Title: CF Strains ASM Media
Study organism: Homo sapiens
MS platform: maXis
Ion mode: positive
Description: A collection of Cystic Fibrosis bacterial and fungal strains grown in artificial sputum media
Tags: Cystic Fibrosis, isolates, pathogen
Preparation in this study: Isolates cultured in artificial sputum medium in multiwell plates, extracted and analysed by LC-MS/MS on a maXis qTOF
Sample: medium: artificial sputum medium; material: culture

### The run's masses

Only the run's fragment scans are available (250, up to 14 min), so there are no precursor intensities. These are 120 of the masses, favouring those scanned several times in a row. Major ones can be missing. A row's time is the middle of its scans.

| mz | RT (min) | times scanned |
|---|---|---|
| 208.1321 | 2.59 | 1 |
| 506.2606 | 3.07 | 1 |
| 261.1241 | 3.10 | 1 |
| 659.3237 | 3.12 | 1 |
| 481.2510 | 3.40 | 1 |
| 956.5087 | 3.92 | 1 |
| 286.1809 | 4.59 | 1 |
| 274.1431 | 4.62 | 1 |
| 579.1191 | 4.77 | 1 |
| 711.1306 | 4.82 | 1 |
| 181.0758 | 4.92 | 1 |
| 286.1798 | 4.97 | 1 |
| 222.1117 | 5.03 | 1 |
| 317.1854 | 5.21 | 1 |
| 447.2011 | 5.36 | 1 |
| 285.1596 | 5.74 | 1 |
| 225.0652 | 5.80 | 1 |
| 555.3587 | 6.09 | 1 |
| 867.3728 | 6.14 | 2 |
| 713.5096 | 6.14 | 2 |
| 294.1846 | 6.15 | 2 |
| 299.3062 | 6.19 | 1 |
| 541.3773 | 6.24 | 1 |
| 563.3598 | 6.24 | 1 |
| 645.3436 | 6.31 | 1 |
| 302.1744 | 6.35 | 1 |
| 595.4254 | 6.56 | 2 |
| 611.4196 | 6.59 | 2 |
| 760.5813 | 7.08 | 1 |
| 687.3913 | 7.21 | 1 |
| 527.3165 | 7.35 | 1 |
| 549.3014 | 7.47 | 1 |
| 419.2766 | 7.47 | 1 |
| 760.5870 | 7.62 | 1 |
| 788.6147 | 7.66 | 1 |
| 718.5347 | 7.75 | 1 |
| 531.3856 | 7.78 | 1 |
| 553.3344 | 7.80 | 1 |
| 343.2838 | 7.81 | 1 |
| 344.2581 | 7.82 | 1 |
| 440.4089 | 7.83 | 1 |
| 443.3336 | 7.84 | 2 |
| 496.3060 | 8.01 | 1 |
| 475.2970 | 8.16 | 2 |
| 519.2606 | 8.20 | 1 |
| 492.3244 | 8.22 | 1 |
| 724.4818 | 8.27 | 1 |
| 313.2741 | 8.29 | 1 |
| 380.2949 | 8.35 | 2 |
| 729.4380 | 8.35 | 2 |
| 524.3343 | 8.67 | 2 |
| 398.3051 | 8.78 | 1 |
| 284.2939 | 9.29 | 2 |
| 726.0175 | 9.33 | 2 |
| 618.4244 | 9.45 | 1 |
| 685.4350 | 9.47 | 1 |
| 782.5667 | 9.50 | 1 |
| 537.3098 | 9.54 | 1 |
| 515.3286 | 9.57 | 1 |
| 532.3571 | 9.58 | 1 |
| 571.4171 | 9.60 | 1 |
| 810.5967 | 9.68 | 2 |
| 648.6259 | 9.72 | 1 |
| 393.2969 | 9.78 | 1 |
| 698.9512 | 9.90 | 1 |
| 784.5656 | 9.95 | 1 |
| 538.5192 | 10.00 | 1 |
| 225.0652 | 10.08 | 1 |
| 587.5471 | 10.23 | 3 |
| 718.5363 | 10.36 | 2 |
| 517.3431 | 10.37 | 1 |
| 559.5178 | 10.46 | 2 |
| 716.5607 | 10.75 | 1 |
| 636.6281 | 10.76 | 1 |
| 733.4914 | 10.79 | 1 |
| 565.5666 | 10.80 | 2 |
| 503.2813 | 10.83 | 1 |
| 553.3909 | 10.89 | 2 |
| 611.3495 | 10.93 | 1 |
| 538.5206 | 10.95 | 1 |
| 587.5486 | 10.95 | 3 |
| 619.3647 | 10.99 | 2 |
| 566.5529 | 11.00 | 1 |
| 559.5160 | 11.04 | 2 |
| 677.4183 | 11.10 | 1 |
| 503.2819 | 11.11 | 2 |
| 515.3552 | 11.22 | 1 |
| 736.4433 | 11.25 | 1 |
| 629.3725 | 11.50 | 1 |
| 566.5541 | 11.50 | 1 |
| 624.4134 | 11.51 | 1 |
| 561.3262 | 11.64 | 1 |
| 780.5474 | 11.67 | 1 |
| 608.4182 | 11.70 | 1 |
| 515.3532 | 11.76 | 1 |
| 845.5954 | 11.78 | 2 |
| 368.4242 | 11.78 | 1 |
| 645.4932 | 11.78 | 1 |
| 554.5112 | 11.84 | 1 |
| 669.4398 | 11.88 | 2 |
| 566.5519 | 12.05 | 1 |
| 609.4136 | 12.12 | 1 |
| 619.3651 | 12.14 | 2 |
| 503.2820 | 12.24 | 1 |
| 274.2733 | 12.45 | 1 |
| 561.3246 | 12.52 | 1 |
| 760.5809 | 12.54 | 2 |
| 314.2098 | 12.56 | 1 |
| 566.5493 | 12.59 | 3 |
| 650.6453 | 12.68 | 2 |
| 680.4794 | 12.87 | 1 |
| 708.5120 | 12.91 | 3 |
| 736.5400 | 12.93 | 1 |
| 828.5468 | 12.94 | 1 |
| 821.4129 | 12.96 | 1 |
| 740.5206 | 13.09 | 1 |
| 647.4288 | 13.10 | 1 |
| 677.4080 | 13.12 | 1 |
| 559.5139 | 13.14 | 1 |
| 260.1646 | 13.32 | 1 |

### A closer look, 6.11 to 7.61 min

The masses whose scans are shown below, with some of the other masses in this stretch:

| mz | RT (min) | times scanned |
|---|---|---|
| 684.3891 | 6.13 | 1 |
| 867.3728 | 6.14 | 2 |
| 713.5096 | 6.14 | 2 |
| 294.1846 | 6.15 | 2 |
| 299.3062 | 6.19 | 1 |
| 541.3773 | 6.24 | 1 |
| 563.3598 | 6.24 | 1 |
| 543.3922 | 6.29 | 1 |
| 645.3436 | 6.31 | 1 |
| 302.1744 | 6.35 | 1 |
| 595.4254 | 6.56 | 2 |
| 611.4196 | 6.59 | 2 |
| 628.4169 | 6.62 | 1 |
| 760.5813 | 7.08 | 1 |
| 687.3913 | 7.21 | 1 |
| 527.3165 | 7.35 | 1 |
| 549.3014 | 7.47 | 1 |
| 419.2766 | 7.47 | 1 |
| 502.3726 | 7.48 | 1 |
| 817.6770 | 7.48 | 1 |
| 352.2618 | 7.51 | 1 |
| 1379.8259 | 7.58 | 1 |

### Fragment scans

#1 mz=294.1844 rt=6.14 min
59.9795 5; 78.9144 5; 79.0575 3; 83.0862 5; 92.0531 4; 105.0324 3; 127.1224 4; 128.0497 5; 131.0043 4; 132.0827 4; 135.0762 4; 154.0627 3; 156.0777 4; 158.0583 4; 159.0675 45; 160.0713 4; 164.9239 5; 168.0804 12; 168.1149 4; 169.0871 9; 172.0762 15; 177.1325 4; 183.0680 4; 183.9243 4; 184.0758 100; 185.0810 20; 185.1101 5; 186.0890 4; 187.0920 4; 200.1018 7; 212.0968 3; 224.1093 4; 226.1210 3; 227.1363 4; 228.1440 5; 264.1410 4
Tentative formulas, best first: C20H24NO+, score 0.82. Top candidate: [M+H]+ of C20H23NO. If C20H24NO+: assigned ions: 184.0758 C12H10NO+, 172.0762 C11H10NO+, 168.0804 C12H10N+, 128.0497 C9H6N+, 83.0862 C6H11+.

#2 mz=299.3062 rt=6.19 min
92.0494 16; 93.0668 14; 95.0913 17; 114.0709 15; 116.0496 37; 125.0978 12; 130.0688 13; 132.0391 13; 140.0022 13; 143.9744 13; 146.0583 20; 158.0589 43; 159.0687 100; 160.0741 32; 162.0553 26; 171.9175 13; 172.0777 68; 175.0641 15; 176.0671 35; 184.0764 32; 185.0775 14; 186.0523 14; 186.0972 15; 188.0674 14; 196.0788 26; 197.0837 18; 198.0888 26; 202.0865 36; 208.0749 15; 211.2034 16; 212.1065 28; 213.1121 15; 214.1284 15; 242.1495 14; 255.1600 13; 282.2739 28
By mass alone: 92.0494 C6H6N+.

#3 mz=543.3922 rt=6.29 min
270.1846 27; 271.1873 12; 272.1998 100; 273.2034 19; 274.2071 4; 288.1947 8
Best ion formula, uncertain: C36H51N2O2+.
Peaks: 270.1846 = C18H24NO+; 272.1998 = C18H26NO+; 288.1947 = C18H26NO2+

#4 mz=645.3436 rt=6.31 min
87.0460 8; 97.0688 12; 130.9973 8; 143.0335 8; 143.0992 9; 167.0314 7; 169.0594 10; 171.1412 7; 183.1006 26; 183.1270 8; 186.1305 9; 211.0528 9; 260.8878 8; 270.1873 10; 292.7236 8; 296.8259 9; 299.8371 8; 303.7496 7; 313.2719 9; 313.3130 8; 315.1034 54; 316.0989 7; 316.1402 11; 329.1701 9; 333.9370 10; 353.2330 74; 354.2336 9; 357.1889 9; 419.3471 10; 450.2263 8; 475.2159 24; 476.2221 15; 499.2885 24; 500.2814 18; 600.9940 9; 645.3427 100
Best ion formula, uncertain: C30H54NaO13+.
Possible structures for C30H54O13 [M+Na]+ (probability): CCCCCCCC(CC(=O)O)OC(=O)CC(CCCCC)OC1OC(C)C(O)C(O)C1OC1OC(C)C(O)C(O)C1O 0.09; CCCCCCC(CC(=O)O)OC(=O)CC(CCCCCC)OC1OC(C)C(O)C(O)C1OC1OC(C)C(O)C(O)C1O 0.07; CCCCCCCC(CC(=O)OC(CCCCC)CC(=O)O)OC1OC(C)C(O)C(O)C1OC1OC(C)C(O)C(O)C1O 0.04; other 0.80
Peaks: 130.9973 = C4H3O5+; 143.0335 = C6H7O4+; 167.0314 = C6H8NaO4+; 313.2719 = C19H37O3+; 353.2330 = C20H33O5+; 419.3471 = C25H48NaO3+; 499.2885 = C24H44NaO9+; 645.3427 = precursor

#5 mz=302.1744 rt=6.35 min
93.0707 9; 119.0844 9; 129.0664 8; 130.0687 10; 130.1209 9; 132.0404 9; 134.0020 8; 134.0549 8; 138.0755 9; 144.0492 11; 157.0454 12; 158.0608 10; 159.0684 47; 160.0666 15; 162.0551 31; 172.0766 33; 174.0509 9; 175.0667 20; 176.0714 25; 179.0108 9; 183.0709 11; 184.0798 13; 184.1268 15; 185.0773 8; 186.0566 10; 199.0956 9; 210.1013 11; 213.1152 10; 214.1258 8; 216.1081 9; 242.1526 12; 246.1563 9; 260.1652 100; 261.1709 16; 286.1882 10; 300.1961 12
C18H24NO3+; most likely C18H23NO3 as [M+H]+. No structure assigned.
Peaks: 93.0707 = C7H9+; 119.0844 = C9H11+; 158.0608 = C10H8NO+; 162.0551 = C9H8NO2+; 172.0766 = C11H10NO+; 176.0714 = C10H10NO2+; 186.0566 = C11H8NO2+; 242.1526 = C16H20NO+ (loss of C2H4O2); 260.1652 = C16H22NO2+ (loss of C2H2O)

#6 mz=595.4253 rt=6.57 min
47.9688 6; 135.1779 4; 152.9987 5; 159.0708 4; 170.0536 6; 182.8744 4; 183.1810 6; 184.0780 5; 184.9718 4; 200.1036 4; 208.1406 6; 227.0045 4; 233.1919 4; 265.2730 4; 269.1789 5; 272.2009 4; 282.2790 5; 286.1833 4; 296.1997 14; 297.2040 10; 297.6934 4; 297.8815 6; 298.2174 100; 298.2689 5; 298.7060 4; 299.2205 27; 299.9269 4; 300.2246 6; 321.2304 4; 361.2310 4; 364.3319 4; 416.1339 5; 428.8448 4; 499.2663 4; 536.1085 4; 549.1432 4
Best ion formula, uncertain: C40H55N2O2+. A better scan would help confirm this.
Peaks: 233.1919 = C16H25O+; 272.2009 = C18H26NO+; 282.2790 = C18H36NO+; 296.1997 = C20H26NO+; 298.2174 = C20H28NO+

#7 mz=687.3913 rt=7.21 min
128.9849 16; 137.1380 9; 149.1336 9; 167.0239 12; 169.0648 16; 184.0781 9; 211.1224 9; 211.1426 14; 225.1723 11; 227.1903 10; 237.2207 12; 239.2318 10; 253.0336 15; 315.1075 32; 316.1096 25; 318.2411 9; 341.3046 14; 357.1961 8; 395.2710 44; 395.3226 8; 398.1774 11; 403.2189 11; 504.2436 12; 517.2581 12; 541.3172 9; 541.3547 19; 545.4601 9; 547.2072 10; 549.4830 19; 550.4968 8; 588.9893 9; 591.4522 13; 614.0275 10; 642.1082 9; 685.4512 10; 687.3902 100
Best ion formula, uncertain: C33H60NaO13+. A better scan would help confirm this.

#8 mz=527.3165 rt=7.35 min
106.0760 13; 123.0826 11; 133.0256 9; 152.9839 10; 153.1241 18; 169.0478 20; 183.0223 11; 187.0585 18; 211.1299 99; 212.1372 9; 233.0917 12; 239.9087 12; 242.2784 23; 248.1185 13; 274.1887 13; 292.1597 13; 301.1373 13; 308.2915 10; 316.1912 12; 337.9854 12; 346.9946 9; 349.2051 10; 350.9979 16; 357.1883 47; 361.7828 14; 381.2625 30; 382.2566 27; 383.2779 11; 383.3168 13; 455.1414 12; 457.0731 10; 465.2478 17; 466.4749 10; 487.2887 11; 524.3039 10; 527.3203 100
Likely Rha-C10-C10, CCCCCCCC(CC(=O)O)OC(=O)CC(CCCCCCC)OC1OC(C)C(O)C(O)C1O or a close isomer (C26H48O9, [M+Na]+). Likely class: Fatty Acyls. A better scan would help confirm this.
Peaks: 133.0256 = C6H6NaO2+; 153.1241 = C8H18NaO+; 169.0478 = C6H10NaO4+; 187.0585 = C6H12NaO5+; 211.1299 = C10H20NaO3+; 383.3168 = C23H43O4+; 527.3203 = precursor

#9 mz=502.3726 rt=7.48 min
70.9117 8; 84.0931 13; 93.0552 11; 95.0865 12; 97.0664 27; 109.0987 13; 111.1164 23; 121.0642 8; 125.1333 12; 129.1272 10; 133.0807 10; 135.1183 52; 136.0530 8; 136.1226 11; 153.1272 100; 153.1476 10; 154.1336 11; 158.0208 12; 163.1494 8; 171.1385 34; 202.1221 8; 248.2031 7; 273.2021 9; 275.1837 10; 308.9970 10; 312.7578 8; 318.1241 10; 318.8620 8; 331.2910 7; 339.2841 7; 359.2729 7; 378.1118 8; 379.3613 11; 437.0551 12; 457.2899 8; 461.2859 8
Best ion formula, uncertain: C27H52NO7+.
Peaks: 93.0552 = C3H9O3+; 95.0865 = C7H11+; 111.1164 = C8H15+; 121.0642 = C8H9O+; 125.1333 = C9H17+; 129.1272 = C8H17O+; 153.1272 = C10H17O+; 163.1494 = C12H19+; 171.1385 = C10H19O2+; 202.1221 = C13H16NO+; 275.1837 = C14H27O5+

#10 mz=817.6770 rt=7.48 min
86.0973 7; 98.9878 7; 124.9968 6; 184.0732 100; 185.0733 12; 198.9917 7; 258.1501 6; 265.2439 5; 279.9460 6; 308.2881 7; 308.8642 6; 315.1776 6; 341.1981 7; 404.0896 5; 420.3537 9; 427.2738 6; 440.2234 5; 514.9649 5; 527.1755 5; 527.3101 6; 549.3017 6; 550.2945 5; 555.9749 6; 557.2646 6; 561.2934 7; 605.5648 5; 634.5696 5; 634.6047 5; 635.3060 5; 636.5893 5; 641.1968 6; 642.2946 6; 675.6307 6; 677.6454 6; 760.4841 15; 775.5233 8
C46H94N2O7P+; most likely C46H90NO7P as [M+NH4]+. No structure assigned.
Peaks: 86.0973 = C5H12N+; 184.0732 = C5H15NO4P+; 258.1501 = C16H20NO2+

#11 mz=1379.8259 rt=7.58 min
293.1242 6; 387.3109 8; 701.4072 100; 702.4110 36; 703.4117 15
Ion formula C68H124NaO26+; adduct and structure open. Another ion of the same compound would help confirm this. Much of the strong signal is not assigned to this ion.

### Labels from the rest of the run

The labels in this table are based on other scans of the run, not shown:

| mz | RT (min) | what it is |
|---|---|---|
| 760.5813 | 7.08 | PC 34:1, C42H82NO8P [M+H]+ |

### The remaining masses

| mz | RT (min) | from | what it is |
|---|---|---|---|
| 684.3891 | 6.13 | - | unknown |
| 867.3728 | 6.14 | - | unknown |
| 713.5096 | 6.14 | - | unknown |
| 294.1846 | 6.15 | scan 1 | unknown |
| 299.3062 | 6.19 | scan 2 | unknown |
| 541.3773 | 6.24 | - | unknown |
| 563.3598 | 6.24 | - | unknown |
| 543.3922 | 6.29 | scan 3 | tentatively C36H51N2O2+ |
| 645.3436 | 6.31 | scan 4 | tentatively C30H54NaO13+ |
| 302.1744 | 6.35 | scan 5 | probably C18H23NO3 [M+H]+ |
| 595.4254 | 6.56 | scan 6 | tentatively C40H55N2O2+ |
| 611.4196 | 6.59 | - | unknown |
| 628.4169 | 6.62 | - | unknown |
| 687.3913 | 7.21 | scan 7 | tentatively C33H60NaO13+ |
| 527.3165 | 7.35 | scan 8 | likely Rha-C10-C10 or an isomer, C26H48O9 [M+Na]+ |
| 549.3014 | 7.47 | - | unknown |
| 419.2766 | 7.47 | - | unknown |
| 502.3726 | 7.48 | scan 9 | tentatively C27H52NO7+ |
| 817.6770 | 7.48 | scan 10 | probably C46H90NO7P [M+NH4]+ |
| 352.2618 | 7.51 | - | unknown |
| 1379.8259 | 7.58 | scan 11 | probably C68H124NaO26+ (the spectrum may be mixed) |